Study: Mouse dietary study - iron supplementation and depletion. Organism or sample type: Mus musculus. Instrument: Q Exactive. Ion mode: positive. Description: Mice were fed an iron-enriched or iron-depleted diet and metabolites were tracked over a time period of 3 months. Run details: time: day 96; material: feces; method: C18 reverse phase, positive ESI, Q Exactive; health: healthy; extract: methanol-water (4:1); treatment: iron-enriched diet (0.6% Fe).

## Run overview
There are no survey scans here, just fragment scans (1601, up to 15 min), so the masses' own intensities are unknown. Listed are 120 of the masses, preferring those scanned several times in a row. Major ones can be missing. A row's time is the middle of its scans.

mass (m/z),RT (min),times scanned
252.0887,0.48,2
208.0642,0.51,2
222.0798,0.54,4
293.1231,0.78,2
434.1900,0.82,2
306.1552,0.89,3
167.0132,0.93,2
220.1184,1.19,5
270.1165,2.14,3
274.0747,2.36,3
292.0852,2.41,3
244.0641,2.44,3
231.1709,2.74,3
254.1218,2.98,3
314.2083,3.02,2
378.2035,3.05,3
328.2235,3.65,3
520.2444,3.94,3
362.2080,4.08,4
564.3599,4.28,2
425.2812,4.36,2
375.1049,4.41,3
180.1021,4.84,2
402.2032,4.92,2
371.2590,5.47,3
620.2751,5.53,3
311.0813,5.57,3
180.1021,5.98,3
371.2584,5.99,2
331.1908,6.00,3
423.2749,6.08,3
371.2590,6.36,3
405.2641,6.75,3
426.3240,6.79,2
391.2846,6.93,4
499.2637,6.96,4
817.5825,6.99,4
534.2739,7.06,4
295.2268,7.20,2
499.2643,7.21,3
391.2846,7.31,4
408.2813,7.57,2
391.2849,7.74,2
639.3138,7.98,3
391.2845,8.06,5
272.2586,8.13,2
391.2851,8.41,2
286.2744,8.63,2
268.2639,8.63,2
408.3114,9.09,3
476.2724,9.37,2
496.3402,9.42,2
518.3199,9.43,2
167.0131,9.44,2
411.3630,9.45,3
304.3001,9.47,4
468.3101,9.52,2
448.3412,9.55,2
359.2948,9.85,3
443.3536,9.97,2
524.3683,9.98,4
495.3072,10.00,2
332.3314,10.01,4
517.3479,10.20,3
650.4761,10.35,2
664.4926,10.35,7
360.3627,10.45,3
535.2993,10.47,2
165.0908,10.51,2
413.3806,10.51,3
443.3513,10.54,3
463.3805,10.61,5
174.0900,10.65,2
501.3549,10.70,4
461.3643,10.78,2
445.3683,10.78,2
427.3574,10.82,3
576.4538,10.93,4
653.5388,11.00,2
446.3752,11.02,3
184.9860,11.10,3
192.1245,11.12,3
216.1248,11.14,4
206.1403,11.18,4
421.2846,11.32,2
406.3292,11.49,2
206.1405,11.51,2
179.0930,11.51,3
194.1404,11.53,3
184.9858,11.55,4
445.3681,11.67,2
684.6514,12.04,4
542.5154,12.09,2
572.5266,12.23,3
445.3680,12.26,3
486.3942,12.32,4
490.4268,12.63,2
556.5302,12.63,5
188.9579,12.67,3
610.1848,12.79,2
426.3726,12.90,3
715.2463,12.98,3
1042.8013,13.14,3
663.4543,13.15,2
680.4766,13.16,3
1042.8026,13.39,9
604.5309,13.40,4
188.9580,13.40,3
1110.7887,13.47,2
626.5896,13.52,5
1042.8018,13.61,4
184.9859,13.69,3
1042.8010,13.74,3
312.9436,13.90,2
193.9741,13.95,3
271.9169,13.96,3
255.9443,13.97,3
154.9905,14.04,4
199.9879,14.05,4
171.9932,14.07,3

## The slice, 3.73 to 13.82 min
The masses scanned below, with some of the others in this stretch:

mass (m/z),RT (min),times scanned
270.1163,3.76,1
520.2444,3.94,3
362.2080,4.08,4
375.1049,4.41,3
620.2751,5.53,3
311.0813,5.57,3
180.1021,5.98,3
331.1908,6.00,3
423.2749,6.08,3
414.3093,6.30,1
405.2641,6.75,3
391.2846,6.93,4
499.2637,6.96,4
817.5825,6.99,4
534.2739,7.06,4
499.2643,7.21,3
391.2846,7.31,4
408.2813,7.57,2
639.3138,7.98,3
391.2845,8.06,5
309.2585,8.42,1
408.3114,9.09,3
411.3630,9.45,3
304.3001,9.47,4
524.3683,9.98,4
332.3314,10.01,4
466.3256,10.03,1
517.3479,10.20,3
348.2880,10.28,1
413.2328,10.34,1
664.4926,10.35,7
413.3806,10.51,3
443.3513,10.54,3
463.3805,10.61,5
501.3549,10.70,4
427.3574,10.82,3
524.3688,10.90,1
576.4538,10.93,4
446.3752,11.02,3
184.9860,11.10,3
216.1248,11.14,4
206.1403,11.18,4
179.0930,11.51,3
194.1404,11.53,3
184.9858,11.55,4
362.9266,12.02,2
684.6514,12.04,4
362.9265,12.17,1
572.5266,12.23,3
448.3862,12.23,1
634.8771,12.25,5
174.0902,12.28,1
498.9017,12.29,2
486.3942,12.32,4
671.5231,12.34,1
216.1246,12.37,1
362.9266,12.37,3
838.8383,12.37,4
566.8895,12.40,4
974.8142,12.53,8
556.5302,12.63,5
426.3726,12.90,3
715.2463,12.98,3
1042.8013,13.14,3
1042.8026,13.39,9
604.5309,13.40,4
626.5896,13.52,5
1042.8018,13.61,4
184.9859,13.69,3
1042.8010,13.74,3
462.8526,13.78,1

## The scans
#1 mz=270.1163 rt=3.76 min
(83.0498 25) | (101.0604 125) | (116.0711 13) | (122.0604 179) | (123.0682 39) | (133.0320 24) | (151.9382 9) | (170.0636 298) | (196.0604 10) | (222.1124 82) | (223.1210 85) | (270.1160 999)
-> Tentative formulas, best first: C13H20NO3S+ 0.88. Top candidate: [M+H]+ of C13H19NO3S. If C13H20NO3S+: peaks explained: 222.1124 C12H16NO3+, 170.0636 C8H12NOS+, 133.0320 C5H9O2S+, 122.0604 C7H8NO+, 116.0711 C5H10NO2+, 101.0604 C5H9O2+, 83.0498 C5H7O+. Mass differences fit CH4S to 222.1124.

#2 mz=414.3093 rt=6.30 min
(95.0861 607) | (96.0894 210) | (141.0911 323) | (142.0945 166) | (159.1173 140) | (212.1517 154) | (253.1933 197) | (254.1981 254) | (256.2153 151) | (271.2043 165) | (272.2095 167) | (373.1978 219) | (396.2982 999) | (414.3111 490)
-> Tentative composition C27H41O3+. What was isolated is the M+1 isotope of that ion.

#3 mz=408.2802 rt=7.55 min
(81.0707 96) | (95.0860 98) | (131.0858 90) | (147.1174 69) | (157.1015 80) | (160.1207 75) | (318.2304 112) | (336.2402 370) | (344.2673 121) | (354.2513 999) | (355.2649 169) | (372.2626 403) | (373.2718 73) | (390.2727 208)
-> Low-mass fragments fit 157.1015 C12H13+, 147.1174 C11H15+, 131.0858 C10H11+, 95.0860 C7H11+, 81.0707 C6H9+.

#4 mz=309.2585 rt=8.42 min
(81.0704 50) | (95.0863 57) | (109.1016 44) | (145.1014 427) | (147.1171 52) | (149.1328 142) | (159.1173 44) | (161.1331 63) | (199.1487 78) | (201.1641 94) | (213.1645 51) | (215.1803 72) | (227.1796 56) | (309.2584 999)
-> Tentative composition C23H33+. May be an in-source fragment.
Annotated peaks:
- 81.0704 C6H9+
- 95.0863 C7H11+
- 109.1016 C8H13+
- 145.1014 C11H13+
- 147.1171 C11H15+
- 149.1328 C11H17+
- 159.1173 C12H15+
- 161.1331 C12H17+
- 199.1487 C15H19+
- 201.1641 C15H21+
- 213.1645 C16H21+ loss of C7H12
- 215.1803 C16H23+ loss of C7H10
- 227.1796 C17H23+ loss of C6H10
- 309.2584 C23H33+ (precursor)

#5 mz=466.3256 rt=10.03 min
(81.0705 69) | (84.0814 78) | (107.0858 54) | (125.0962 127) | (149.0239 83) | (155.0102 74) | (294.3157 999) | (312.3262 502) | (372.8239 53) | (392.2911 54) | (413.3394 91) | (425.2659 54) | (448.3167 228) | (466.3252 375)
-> Mass differences fit H2O to 448.3167. Low-mass fragments fit 107.0858 C8H11+, 84.0814 C5H10N+, 81.0705 C6H9+.

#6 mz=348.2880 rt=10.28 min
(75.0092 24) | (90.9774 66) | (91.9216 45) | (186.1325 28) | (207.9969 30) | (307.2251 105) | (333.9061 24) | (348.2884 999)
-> The ion is C20H39NNaO2+. Another ion of the same compound would help confirm this.

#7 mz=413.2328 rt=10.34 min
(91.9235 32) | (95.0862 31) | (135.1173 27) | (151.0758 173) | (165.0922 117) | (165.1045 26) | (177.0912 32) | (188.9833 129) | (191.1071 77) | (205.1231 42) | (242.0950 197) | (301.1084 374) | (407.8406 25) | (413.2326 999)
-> Low-mass fragments fit 165.0922 C10H13O2+, 135.1173 C10H15+, 95.0862 C7H11+.

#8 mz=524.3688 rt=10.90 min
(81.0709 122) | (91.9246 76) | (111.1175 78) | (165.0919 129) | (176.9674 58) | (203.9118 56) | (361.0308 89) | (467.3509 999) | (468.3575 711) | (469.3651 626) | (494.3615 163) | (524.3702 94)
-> Tentative formulas, best first: C28H50N3O6+ 0.09. Low-mass fragments fit 165.0919 C10H13O2+, 111.1175 C8H15+.

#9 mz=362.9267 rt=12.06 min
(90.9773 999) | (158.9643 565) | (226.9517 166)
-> Likely salt cluster ion.

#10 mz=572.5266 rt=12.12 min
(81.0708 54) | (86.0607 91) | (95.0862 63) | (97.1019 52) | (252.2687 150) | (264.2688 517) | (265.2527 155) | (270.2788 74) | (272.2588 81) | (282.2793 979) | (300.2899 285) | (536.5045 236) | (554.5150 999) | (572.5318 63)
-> Tentatively the lipid Cer 34:0;O4 (C34H69NO5, [M+H]+).
Annotated peaks:
- 81.0708 C6H9+
- 86.0607 C4H8NO+
- 95.0862 C7H11+
- 97.1019 C7H13+
- 252.2687 C17H34N+
- 264.2688 C18H34N+
- 265.2527 C18H33O+
- 272.2588 C16H34NO2+
- 282.2793 C18H36NO+
- 300.2899 C18H38NO2+
- 536.5045 C34H66NO3+ loss of 2 H2O
- 554.5150 C34H68NO4+ loss of H2O
- 572.5318 C34H70NO5+ (precursor)

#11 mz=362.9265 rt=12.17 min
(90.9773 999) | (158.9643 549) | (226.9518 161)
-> Likely salt cluster ion.

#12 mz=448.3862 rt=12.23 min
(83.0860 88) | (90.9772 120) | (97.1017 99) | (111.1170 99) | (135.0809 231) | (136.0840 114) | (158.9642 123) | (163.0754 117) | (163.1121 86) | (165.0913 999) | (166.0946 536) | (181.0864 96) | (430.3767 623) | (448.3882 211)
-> Mass differences fit H2O to 430.3767. Low-mass fragments fit 163.1121 C11H15O+, 135.0809 C9H11O+, 111.1170 C8H15+, 97.1017 C7H13+, 83.0860 C6H11+.

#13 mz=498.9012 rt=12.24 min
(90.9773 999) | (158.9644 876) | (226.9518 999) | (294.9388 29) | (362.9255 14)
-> Likely salt cluster ion.

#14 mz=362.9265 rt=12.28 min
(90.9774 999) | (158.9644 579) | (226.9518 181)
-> Likely salt cluster ion.

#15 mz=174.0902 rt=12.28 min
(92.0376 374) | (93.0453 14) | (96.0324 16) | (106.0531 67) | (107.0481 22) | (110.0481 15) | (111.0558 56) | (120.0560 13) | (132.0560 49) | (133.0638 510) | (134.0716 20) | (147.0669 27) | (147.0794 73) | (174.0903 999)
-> Mass differences fit HCN to 147.0794. Low-mass fragments fit 147.0669 C7H7N4+, 132.0560 C7H6N3+.

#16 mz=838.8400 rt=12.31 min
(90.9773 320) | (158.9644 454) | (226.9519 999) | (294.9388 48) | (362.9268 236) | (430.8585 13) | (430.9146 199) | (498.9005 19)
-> Likely salt cluster ion. A better scan would help confirm this.

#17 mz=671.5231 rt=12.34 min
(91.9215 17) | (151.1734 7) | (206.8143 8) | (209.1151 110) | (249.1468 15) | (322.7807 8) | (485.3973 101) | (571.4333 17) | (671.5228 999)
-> Tentative composition C40H72NaO6+.
Annotated peaks:
- 209.1151 C10H18NaO3+
- 249.1468 C13H22NaO3+
- 485.3973 C30H54NaO3+
- 571.4333 C34H60NaO5+
- 671.5228 C40H72NaO6+ (precursor)

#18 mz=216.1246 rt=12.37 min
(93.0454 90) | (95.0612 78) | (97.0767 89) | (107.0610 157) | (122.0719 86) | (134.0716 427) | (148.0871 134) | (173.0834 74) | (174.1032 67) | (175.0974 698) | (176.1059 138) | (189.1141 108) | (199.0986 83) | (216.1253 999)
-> The ion is C11H14N5+.
Annotated peaks:
- 93.0454 C5H5N2+
- 95.0612 C5H7N2+
- 97.0767 C5H9N2+
- 107.0610 C6H7N2+
- 122.0719 C6H8N3+ loss of C5H6N2
- 134.0716 C7H8N3+ loss of C4H6N2
- 148.0871 C8H10N3+ loss of C3H4N2
- 173.0834 C9H9N4+ loss of C2H5N
- 174.1032 C10H12N3+ loss of CH2N2
- 176.1059 C9H12N4+•
- 189.1141 C10H13N4+ loss of HCN
- 199.0986 C11H11N4+ loss of NH3
- 216.1253 C11H14N5+ (precursor)

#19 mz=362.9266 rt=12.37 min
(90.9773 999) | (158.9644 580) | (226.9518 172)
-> Likely salt cluster ion.

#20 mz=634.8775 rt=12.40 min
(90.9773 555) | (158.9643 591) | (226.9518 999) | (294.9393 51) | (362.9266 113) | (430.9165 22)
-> Likely salt cluster ion.

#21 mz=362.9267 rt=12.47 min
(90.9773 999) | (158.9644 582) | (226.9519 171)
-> Likely salt cluster ion.

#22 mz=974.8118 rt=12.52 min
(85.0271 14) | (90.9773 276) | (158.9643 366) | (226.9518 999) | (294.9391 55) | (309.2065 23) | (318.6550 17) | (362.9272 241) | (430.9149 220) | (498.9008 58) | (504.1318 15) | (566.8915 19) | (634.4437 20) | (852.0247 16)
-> Likely salt cluster ion.

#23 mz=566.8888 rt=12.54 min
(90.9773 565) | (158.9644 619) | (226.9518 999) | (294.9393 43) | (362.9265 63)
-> Likely salt cluster ion.

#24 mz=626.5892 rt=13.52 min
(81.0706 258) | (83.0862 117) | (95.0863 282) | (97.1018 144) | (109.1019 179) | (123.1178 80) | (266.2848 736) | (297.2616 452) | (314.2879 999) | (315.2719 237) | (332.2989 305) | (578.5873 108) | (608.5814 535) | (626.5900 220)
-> Likely formula C39H79NO2S ([M+H]+, ion C39H80NO2S+).
Annotated peaks:
- 81.0706 C6H9+
- 83.0862 C6H11+
- 95.0863 C7H11+
- 97.1018 C7H13+
- 109.1019 C8H13+
- 123.1178 C9H15+
- 266.2848 C18H36N+
- 297.2616 C19H37S+
- 314.2879 C19H40NS+
- 315.2719 C19H39OS+
- 332.2989 C19H42NOS+
- 578.5873 C38H76NO2+ loss of CH4S
- 608.5814 C39H78NOS+ loss of H2O
- 626.5900 C39H80NO2S+ (precursor)

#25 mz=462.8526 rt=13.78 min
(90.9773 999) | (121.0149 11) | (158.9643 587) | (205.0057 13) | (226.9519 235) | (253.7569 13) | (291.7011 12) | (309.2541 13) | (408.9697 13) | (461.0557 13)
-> Likely salt cluster ion: C4H8O10Cl2Na6K+.

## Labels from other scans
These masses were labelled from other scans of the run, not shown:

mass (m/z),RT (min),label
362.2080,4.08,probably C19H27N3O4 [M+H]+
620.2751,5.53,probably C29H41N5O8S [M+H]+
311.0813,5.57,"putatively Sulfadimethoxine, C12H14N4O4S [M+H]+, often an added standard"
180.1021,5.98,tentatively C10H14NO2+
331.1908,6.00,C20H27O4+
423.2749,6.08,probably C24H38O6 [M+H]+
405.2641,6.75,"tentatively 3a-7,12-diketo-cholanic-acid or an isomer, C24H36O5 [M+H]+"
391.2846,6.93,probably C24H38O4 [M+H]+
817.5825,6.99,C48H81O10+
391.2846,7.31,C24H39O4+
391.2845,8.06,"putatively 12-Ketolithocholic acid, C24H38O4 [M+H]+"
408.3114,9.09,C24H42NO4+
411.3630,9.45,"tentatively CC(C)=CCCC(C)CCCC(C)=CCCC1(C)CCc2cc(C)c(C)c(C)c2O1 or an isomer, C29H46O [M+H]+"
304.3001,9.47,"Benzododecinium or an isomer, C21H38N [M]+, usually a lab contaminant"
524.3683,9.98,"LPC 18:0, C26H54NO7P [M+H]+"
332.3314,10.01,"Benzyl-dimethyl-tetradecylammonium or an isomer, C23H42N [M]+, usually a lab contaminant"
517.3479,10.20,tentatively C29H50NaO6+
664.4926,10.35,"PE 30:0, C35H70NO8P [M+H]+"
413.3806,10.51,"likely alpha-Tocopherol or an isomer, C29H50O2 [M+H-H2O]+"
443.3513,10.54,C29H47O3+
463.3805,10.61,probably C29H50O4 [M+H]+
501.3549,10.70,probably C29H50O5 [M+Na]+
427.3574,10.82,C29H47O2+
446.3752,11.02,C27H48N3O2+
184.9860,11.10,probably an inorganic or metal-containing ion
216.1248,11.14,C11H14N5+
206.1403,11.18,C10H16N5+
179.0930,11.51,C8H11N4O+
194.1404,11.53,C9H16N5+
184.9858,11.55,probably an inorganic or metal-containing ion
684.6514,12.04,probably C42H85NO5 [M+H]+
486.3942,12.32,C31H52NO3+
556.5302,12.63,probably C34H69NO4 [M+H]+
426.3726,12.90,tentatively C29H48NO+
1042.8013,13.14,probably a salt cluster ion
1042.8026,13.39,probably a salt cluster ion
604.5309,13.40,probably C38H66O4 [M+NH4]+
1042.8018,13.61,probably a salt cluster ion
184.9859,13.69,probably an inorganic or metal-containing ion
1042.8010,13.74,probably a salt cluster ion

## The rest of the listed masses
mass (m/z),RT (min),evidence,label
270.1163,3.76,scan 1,unknown
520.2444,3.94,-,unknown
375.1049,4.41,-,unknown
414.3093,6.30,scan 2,perhaps an isotope peak of C27H41O3+
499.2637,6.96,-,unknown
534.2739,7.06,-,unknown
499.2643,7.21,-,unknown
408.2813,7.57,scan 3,unknown
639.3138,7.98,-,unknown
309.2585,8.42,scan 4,tentatively C23H33+
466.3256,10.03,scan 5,unknown
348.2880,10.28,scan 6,probably C20H39NNaO2+
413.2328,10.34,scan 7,unknown
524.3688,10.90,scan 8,unknown
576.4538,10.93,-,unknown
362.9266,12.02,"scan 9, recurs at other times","probably a salt cluster ion (perhaps background, or a peak's tail)"
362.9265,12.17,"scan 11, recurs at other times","probably a salt cluster ion (perhaps background, or a peak's tail)"
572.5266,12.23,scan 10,"tentatively Cer 34:0;O4, C34H69NO5 [M+H]+"
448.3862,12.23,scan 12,unknown
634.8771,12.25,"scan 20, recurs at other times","probably a salt cluster ion (perhaps background, or a peak's tail)"
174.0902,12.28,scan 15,unknown
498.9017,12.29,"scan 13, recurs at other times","probably a salt cluster ion (perhaps background, or a peak's tail)"
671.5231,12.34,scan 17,tentatively C40H72NaO6+
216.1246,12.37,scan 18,C11H14N5+
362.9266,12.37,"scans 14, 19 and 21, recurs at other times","probably a salt cluster ion (perhaps background, or a peak's tail)"
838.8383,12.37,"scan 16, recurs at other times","probably a salt cluster ion (perhaps background, or a peak's tail)"
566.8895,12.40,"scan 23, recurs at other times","probably a salt cluster ion (perhaps background, or a peak's tail)"
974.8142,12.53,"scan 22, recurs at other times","probably a salt cluster ion (perhaps background, or a peak's tail)"
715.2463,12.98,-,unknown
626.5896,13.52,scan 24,probably C39H79NO2S [M+H]+
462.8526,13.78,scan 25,probably a salt cluster ion